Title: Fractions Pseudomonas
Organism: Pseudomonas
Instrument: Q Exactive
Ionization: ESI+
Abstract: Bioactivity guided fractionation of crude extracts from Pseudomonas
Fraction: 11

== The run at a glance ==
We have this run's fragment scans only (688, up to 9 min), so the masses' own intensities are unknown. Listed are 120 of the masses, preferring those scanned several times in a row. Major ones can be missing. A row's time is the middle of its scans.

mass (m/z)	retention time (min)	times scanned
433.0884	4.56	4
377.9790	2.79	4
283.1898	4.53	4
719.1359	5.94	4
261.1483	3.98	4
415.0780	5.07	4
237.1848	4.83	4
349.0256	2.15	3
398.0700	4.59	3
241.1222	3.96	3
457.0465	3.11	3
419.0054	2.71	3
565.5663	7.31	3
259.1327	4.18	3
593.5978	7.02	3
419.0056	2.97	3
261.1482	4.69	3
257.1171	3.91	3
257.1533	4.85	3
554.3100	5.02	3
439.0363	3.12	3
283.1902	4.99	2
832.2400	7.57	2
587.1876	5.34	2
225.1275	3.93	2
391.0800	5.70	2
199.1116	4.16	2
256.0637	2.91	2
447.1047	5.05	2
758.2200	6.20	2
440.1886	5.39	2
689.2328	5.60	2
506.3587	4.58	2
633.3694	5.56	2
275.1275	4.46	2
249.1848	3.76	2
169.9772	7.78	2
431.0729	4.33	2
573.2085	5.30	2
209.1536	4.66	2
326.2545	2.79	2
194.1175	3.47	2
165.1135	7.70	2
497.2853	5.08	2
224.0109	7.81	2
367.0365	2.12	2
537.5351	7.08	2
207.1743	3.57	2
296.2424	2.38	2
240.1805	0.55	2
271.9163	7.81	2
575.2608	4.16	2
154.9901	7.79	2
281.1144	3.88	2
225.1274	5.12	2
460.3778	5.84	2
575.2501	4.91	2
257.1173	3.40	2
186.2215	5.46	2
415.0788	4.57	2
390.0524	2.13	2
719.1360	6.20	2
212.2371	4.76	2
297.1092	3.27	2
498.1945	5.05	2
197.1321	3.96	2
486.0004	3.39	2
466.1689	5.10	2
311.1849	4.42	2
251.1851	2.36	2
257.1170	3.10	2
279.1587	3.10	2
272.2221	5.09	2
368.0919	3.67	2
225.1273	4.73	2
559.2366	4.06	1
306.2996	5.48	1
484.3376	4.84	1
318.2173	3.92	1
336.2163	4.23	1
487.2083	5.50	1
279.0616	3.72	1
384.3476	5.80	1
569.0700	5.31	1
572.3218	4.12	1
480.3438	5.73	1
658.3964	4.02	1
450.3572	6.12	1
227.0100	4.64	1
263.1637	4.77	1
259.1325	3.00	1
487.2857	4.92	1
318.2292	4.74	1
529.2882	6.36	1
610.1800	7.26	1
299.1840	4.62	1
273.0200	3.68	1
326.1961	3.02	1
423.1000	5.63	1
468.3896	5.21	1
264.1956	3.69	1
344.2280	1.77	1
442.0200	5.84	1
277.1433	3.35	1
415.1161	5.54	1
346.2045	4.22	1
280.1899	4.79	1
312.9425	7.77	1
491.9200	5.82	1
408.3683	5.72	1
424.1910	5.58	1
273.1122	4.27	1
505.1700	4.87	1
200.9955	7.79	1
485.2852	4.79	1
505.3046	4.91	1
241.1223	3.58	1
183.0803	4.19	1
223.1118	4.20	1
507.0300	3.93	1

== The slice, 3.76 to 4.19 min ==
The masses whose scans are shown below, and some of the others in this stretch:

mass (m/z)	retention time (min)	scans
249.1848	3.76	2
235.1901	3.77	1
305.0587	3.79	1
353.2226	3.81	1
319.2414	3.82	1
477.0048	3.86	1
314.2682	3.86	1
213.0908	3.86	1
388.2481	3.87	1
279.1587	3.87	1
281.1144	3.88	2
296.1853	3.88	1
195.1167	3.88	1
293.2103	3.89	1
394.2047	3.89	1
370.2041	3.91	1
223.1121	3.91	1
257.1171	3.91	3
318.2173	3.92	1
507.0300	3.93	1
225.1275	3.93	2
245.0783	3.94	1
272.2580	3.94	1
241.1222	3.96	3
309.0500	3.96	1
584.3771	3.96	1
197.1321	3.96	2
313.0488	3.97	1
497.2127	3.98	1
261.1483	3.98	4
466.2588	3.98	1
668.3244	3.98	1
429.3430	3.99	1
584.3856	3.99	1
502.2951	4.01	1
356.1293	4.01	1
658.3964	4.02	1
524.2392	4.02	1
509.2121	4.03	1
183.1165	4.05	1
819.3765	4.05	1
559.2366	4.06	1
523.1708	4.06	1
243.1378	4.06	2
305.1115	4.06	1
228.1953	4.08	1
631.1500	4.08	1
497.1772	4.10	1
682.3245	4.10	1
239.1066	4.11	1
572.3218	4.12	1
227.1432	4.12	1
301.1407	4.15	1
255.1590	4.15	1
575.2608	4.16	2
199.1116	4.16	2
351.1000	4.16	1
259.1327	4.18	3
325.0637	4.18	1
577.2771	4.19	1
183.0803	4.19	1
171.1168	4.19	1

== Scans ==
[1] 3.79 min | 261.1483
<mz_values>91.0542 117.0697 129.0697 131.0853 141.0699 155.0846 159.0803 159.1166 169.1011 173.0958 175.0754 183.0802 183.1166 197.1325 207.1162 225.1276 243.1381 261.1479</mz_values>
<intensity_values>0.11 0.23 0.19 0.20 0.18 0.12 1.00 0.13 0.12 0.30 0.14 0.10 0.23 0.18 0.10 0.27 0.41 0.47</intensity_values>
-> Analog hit: parthenolide | C=C1C(=O)OC2C1CCC(C)=CCCC1(C)OC21 | [M+H]+ | delta +12.0000 | +C. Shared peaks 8, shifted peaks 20. So [M+H]+ of C16H20O3. The formula is firmer than the structure.
Annotated peaks:
  91.0542 C7H7+
  117.0697 C9H9+
  129.0697 C10H9+
  131.0853 C10H11+
  141.0699 C11H9+
  155.0846 C12H11+
  159.0803 C11H11O+
  159.1166 C12H15+
  169.1011 C13H13+
  173.0958 C12H13O+
  175.0754 C11H11O2+
  183.0802 C13H11O+
  183.1166 C14H15+
  197.1325 C15H17+
  207.1162 C16H15+
  225.1276 C16H17O+
  243.1381 C16H19O2+
  261.1479 C16H21O3+ (precursor)

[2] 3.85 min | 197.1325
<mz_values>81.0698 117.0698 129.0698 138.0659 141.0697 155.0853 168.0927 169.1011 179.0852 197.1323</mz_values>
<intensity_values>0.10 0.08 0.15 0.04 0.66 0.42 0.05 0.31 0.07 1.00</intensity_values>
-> Ion formula C15H17+; adduct and structure open.
Annotated peaks:
  81.0698 C6H9+
  117.0698 C9H9+
  129.0698 C10H9+
  141.0697 C11H9+
  155.0853 C12H11+
  169.1011 C13H13+
  197.1323 C15H17+ (precursor)

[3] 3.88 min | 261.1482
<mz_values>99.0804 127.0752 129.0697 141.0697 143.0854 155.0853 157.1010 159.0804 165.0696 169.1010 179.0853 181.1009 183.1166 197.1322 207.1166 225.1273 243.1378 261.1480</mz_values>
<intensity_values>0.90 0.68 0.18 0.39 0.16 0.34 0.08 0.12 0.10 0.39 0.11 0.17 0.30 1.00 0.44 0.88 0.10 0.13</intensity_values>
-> Ion formula C16H21O3+; adduct and structure open.
Annotated peaks:
  99.0804 C6H11O+
  127.0752 C7H11O2+
  129.0697 C10H9+
  141.0697 C11H9+
  143.0854 C11H11+
  155.0853 C12H11+
  157.1010 C12H13+
  159.0804 C11H11O+
  165.0696 C13H9+
  169.1010 C13H13+
  179.0853 C14H11+
  181.1009 C14H13+
  183.1166 C14H15+
  197.1322 C15H17+
  207.1166 C16H15+
  225.1273 C16H17O+
  243.1378 C16H19O2+
  261.1480 C16H21O3+ (precursor)

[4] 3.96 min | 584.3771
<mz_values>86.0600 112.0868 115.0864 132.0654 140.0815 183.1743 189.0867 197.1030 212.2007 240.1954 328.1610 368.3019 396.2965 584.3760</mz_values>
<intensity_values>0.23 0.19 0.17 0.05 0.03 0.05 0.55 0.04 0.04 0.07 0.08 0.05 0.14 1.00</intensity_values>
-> Fragments with one fitting formula: 140.0815 C6H10N3O+, 132.0654 C5H10NO3+, 115.0864 C5H11N2O+, 112.0868 C5H10N3+, 86.0600 C4H8NO+.

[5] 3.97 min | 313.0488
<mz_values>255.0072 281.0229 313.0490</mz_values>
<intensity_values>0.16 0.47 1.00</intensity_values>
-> Formula candidates: C12H13N2O6S+ 0.59. The first would be C12H12N2O6S as [M+H]+. If C12H13N2O6S+: fragment formulas: 281.0229 C11H9N2O5S+, 255.0072 C9H7N2O5S+. Precursor loses CH4O to 281.0229.

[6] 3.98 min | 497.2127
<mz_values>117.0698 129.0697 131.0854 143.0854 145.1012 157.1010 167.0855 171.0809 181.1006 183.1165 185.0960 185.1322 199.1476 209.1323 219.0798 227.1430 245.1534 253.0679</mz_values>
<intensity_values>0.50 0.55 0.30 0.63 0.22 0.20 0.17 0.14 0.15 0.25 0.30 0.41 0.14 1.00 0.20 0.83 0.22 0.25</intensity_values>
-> Formula candidates: C23H33N2O10+ 0.41. Fragments with one fitting formula: 157.1010 C12H13+, 145.1012 C11H13+, 143.0854 C11H11+, 131.0854 C10H11+, 129.0697 C10H9+, 117.0698 C9H9+.

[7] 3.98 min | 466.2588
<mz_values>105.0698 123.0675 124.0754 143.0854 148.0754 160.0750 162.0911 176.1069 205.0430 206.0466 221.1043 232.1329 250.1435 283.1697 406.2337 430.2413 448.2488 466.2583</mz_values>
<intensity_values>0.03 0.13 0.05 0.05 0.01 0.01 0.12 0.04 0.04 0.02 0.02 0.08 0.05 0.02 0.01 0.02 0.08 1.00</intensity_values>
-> Ion formula C28H36NO5+; adduct and structure open.
Annotated peaks:
  105.0698 C8H9+
  123.0675 C7H9NO+•
  124.0754 C7H10NO+
  143.0854 C11H11+
  148.0754 C9H10NO+
  160.0750 C10H10NO+
  162.0911 C10H12NO+
  176.1069 C11H14NO+
  221.1043 C12H15NO3+•
  232.1329 C14H18NO2+
  250.1435 C14H20NO3+
  283.1697 C19H23O2+
  448.2488 C28H34NO4+
  466.2583 C28H36NO5+ (precursor)

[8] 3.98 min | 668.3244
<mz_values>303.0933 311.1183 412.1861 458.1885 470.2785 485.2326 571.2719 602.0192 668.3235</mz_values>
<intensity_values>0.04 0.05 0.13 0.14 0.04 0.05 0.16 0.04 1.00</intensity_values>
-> Tentative composition C32H47N5NaO9+. This scan alone may not settle the call.
Annotated peaks:
  303.0933 C10H15N4O7+
  571.2719 C27H40N4NaO8+
  668.3235 C32H47N5NaO9+ (precursor)

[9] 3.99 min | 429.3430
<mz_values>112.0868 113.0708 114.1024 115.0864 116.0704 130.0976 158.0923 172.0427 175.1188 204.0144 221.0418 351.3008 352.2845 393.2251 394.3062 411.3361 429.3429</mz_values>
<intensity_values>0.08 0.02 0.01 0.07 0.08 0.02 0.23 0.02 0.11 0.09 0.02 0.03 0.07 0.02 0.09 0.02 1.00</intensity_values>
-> Ion C22H45N4O4+, likely [M+H]+ of C22H44N4O4; structure open.
Structure candidates for C22H44N4O4 [M+H]+, most likely first:
  3-hydroxyhexadecanoyl arginine, CCCCCCCCCCCCCC(O)CC(=O)NC(CCCNC(=N)N)C(=O)O (in silico): 0.12
  none of these: 0.88
Annotated peaks:
  112.0868 C5H10N3+
  113.0708 C5H9N2O+
  114.1024 C5H12N3+
  115.0864 C5H11N2O+
  116.0704 C5H10NO2+
  130.0976 C5H12N3O+
  158.0923 C6H12N3O2+
  175.1188 C6H15N4O2+
  351.3008 C21H39N2O2+
  352.2845 C21H38NO3+
  394.3062 C22H40N3O3+
  429.3429 C22H45N4O4+ (precursor)

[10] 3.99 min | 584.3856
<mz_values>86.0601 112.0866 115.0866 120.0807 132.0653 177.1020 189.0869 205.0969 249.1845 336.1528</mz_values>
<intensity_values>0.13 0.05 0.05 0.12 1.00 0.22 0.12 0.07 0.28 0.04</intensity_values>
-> Fragments with one fitting formula: 132.0653 C5H10NO3+, 120.0807 C8H10N+, 112.0866 C5H10N3+, 86.0601 C4H8NO+.

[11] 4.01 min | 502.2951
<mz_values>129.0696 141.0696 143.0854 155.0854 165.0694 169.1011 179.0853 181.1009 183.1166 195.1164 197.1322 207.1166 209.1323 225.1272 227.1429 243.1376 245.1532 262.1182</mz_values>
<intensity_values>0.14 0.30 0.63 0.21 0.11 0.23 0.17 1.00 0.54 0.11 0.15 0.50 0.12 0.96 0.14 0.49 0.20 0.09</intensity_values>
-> Formula candidates: C32H40NO4+ 0.73. If C32H40NO4+: fragments: 245.1532 C16H21O2+, 243.1376 C16H19O2+, 227.1429 C16H19O+, 225.1272 C16H17O+, 209.1323 C16H17+, 207.1166 C16H15+, 197.1322 C15H17+, 195.1164 C15H15+, 183.1166 C14H15+, 181.1009 C14H13+, 179.0853 C14H11+, 169.1011 C13H13+, 165.0694 C13H9+, 155.0854 C12H11+, 143.0854 C11H11+, 141.0696 C11H9+, 129.0696 C10H9+.

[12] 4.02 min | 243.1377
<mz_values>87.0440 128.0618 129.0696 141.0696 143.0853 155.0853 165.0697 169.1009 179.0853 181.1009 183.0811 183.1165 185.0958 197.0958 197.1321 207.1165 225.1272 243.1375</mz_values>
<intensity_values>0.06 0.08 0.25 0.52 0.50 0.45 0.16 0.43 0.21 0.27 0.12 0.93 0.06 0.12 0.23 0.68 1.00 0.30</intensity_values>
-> Ion formula C16H19O2+; adduct and structure open.
Annotated peaks:
  87.0440 C4H7O2+
  129.0696 C10H9+
  141.0696 C11H9+
  143.0853 C11H11+
  155.0853 C12H11+
  165.0697 C13H9+
  169.1009 C13H13+
  179.0853 C14H11+
  181.1009 C14H13+
  183.0811 C13H11O+
  183.1165 C14H15+
  185.0958 C13H13O+
  197.0958 C14H13O+
  197.1321 C15H17+
  207.1165 C16H15+
  225.1272 C16H17O+
  243.1375 C16H19O2+ (precursor)

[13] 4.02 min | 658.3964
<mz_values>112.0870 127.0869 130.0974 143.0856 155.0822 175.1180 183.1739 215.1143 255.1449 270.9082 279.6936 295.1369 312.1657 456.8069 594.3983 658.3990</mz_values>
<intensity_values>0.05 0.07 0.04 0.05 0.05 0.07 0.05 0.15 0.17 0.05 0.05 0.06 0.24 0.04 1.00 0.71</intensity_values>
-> Fragments with one fitting formula: 143.0856 C11H11+, 127.0869 C6H11N2O+.

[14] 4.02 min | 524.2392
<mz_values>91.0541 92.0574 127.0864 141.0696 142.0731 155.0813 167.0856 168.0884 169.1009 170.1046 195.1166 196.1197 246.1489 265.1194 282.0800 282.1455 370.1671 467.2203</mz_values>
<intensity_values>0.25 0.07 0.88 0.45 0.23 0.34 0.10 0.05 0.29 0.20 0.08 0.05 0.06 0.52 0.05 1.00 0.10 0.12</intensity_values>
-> Fragments with one fitting formula: 169.1009 C13H13+, 141.0696 C11H9+, 127.0864 C6H11N2O+, 91.0541 C7H7+. Possible markers: 91.0541 (benzyl or tropylium).

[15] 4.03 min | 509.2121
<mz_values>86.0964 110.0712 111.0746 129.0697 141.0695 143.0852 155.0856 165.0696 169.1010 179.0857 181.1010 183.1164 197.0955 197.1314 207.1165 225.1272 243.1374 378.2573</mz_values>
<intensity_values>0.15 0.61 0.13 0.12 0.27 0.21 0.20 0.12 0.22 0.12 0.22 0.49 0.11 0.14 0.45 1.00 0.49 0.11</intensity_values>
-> Formula candidates: C18H34N6O9P+ 0.13. Fragments with one fitting formula: 169.1010 C13H13+, 155.0856 C12H11+, 143.0852 C11H11+, 141.0695 C11H9+, 129.0697 C10H9+, 110.0712 C5H8N3+, 86.0964 C5H12N+. Possible markers: 110.0712 (histidine immonium).

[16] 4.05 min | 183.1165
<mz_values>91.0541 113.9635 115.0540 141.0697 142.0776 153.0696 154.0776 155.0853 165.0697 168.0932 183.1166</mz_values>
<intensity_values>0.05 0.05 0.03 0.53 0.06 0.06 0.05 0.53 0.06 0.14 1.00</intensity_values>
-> Ion formula C14H15+; adduct and structure open.
Annotated peaks:
  91.0541 C7H7+
  115.0540 C9H7+
  141.0697 C11H9+
  142.0776 C11H10+•
  153.0696 C12H9+
  155.0853 C12H11+
  168.0932 C13H12+•
  183.1166 C14H15+ (precursor)

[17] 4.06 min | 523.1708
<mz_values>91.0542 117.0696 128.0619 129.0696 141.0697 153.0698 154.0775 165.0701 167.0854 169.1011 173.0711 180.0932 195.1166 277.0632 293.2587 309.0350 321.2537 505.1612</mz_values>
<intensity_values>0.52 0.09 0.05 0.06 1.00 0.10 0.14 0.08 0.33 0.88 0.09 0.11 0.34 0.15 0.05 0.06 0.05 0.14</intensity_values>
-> Formula candidates: C27H27N2O9+ 0.39. Precursor loses H2O to 505.1612. Fragments with one fitting formula: 169.1011 C13H13+, 141.0697 C11H9+, 129.0696 C10H9+, 117.0696 C9H9+, 91.0542 C7H7+. Possible markers: 91.0542 (benzyl or tropylium).

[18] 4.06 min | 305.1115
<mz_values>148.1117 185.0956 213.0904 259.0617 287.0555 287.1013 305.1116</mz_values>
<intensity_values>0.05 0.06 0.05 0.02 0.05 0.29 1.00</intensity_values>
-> Formula candidates: C15H17N2O5+ 0.60; C16H18FN2OS+ 0.09. The first would be C15H16N2O5 as [M+H]+. If C15H17N2O5+: assigned product ions: 287.1013 C15H15N2O4+, 213.0904 C14H13O2+, 185.0956 C13H13O+, 148.1117 C10H14N+. Precursor loses H2O to 287.1013.

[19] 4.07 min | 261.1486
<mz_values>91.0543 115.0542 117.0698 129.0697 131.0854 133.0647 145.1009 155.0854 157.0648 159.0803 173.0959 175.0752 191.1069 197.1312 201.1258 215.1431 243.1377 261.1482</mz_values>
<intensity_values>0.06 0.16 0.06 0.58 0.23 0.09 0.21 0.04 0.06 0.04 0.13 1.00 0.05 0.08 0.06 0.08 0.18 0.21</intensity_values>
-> Ion formula C16H21O3+; adduct and structure open.
Annotated peaks:
  91.0543 C7H7+
  115.0542 C9H7+
  117.0698 C9H9+
  129.0697 C10H9+
  131.0854 C10H11+
  133.0647 C9H9O+
  145.1009 C11H13+
  155.0854 C12H11+
  157.0648 C11H9O+
  159.0803 C11H11O+
  173.0959 C12H13O+
  175.0752 C11H11O2+
  191.1069 C12H15O2+
  215.1431 C15H19O+
  243.1377 C16H19O2+
  261.1482 C16H21O3+ (precursor)

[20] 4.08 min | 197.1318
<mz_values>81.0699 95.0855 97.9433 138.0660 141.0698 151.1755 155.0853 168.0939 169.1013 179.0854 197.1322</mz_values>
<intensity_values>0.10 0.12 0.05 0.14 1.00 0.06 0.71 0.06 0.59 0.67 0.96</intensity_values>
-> Ion formula C15H17+; adduct and structure open.
Structure candidates for C15H18O [M+H-H2O]+, most likely first:
  OC1(C2Cc3ccccc32)C2CCCCC21: 0.09
  6-(2,3-dihydro-1H-inden-2-yl)bicyclo[3.1.0]hexan-6-ol, OC1(C2Cc3ccccc3C2)C2CCCC21: 0.04
  none of these: 0.87
Annotated peaks:
  81.0699 C6H9+
  95.0855 C7H11+
  141.0698 C11H9+
  155.0853 C12H11+
  169.1013 C13H13+
  197.1322 C15H17+ (precursor)

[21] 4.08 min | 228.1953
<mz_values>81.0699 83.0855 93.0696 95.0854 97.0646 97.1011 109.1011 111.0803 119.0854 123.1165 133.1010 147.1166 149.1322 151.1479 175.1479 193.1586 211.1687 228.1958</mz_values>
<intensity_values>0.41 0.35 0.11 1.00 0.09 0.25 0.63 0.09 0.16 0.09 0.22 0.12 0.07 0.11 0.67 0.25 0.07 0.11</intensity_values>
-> Ion formula C13H26NO2+; adduct and structure open. Likely class: Fatty Acyls.
Annotated peaks:
  81.0699 C6H9+
  83.0855 C6H11+
  93.0696 C7H9+
  95.0854 C7H11+
  97.0646 C6H9O+
  97.1011 C7H13+
  109.1011 C8H13+
  111.0803 C7H11O+
  119.0854 C9H11+
  123.1165 C9H15+
  133.1010 C10H13+
  147.1166 C11H15+
  149.1322 C11H17+
  151.1479 C11H19+
  175.1479 C13H19+
  193.1586 C13H21O+
  211.1687 C13H23O2+
  228.1958 C13H26NO2+ (precursor)

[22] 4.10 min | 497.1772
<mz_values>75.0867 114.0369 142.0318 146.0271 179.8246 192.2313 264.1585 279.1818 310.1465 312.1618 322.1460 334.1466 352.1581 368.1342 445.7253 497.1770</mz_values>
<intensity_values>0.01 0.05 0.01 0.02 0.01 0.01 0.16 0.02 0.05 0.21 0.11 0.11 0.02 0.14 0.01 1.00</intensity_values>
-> Formula candidates: C23H33N2O6S2+ 0.14. Precursor loses C5H7NO3 to 368.1342.

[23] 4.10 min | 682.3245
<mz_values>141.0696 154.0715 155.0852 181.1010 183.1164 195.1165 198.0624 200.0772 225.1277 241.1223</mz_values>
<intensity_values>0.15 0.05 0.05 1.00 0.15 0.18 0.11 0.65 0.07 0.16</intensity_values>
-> Fragments with one fitting formula: 155.0852 C12H11+, 141.0696 C11H9+.

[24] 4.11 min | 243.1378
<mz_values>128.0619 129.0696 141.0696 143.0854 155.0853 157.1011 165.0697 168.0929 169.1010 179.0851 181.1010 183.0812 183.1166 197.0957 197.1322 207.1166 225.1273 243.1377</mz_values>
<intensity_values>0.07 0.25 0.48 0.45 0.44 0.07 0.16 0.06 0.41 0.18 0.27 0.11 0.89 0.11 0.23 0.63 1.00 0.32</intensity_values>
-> Ion formula C16H19O2+; adduct and structure open.
Annotated peaks:
  129.0696 C10H9+
  141.0696 C11H9+
  143.0854 C11H11+
  155.0853 C12H11+
  157.1011 C12H13+
  165.0697 C13H9+
  169.1010 C13H13+
  179.0851 C14H11+
  181.1010 C14H13+
  183.0812 C13H11O+
  183.1166 C14H15+
  197.0957 C14H13O+
  197.1322 C15H17+
  207.1166 C16H15+
  225.1273 C16H17O+
  243.1377 C16H19O2+ (precursor)

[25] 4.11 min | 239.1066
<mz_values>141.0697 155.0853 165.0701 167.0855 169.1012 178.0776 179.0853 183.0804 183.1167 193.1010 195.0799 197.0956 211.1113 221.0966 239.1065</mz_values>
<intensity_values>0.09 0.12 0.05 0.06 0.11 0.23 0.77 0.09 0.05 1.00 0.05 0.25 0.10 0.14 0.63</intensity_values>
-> Ion formula C16H15O2+; adduct and structure open.
Annotated peaks:
  141.0697 C11H9+
  155.0853 C12H11+
  165.0701 C13H9+
  167.0855 C13H11+
  169.1012 C13H13+
  178.0776 C14H10+•
  179.0853 C14H11+
  183.0804 C13H11O+
  183.1167 C14H15+
  193.1010 C15H13+
  195.0799 C14H11O+
  197.0956 C14H13O+
  211.1113 C15H15O+
  221.0966 C16H13O+
  239.1065 C16H15O2+ (precursor)

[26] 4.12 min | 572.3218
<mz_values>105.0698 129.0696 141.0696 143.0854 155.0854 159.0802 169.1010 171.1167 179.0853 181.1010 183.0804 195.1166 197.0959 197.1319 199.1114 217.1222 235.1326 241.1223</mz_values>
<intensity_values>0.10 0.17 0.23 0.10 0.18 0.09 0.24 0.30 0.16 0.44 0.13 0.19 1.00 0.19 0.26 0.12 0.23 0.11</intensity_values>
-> Ion C32H46NO8+, likely [M+NH4]+ of C32H42O8; structure open.
Annotated peaks:
  105.0698 C8H9+
  129.0696 C10H9+
  141.0696 C11H9+
  143.0854 C11H11+
  155.0854 C12H11+
  159.0802 C11H11O+
  169.1010 C13H13+
  171.1167 C13H15+
  179.0853 C14H11+
  181.1010 C14H13+
  183.0804 C13H11O+
  195.1166 C15H15+
  197.0959 C14H13O+
  197.1319 C15H17+
  199.1114 C14H15O+
  217.1222 C14H17O2+
  235.1326 C14H19O3+
  241.1223 C16H17O2+

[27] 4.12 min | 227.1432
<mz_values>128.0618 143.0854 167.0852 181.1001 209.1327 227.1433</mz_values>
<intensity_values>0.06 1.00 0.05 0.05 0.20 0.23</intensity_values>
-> Ion formula C16H19O+; adduct and structure open.
Annotated peaks:
  143.0854 C11H11+
  167.0852 C13H11+
  181.1001 C14H13+
  209.1327 C16H17+
  227.1433 C16H19O+ (precursor)

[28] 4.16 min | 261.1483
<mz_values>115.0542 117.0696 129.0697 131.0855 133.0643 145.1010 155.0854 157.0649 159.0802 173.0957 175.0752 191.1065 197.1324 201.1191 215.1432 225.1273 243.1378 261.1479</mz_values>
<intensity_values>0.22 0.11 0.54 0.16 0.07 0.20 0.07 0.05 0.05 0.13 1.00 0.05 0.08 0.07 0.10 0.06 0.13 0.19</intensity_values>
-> Ion formula C16H21O3+; adduct and structure open.
Annotated peaks:
  115.0542 C9H7+
  117.0696 C9H9+
  129.0697 C10H9+
  131.0855 C10H11+
  133.0643 C9H9O+
  145.1010 C11H13+
  155.0854 C12H11+
  157.0649 C11H9O+
  159.0802 C11H11O+
  173.0957 C12H13O+
  175.0752 C11H11O2+
  191.1065 C12H15O2+
  197.1324 C15H17+
  215.1432 C15H19O+
  225.1273 C16H17O+
  243.1378 C16H19O2+
  261.1479 C16H21O3+ (precursor)

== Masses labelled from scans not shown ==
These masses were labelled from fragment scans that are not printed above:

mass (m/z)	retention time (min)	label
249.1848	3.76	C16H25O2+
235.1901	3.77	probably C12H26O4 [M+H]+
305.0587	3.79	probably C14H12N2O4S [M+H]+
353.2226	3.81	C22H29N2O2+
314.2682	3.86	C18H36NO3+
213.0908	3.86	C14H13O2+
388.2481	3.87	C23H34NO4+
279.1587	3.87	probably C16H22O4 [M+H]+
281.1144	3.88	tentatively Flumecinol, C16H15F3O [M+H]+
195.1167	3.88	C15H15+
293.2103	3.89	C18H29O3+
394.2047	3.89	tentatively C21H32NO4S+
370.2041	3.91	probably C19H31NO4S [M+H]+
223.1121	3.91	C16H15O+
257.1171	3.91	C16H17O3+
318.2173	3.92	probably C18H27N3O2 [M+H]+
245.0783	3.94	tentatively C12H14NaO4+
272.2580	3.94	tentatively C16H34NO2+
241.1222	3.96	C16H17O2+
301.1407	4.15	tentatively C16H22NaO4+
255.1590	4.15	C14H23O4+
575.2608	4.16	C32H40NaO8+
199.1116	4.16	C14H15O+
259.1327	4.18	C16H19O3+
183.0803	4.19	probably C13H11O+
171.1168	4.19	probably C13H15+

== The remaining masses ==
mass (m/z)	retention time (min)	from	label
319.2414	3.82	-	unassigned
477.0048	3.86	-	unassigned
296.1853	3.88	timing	probably [M+NH4]+ of the molecule that gives 279.1587 (C16H22O4)
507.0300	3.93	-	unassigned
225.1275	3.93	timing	probably [M+H-2H2O]+ of the molecule that gives 261.1483 (C16H20O3)
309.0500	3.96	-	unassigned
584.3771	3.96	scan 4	unassigned
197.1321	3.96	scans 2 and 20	C15H17+
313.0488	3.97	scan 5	unassigned
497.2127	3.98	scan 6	unassigned
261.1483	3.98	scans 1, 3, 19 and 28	probably C16H20O3 [M+H]+
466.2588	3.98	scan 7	C28H36NO5+
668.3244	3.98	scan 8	tentatively C32H47N5NaO9+
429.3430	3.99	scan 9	probably C22H44N4O4 [M+H]+
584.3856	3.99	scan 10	unassigned
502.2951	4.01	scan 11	unassigned
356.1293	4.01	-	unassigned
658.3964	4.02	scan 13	unassigned
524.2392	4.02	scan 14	unassigned
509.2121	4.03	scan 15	unassigned
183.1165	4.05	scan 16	C14H15+
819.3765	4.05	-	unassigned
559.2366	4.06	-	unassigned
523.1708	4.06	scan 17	unassigned
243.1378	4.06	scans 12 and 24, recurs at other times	C16H19O2+ (perhaps background, or a peak's tail)
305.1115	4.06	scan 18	unassigned
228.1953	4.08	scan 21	C13H26NO2+
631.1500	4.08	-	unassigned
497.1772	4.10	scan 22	unassigned
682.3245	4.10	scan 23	unassigned
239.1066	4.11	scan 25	C16H15O2+
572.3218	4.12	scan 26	probably C32H42O8 [M+NH4]+
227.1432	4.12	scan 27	C16H19O+
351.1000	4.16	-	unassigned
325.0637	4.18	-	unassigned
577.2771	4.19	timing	probably [M+Na]+ of the molecule that gives 572.3218 (C32H42O8)

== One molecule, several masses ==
- At 3.87 min, 2 masses probably come from one molecule, C16H22O4: 279.1587 [M+H]+ and 296.1853 [M+NH4]+.
- At 3.98 min, 2 masses probably come from one molecule, C16H20O3: 261.1483 [M+H]+ and 225.1275 [M+H-2H2O]+.
- At 4.12 min, 2 masses probably come from one molecule, C32H42O8: 572.3218 [M+NH4]+ and 577.2771 [M+Na]+.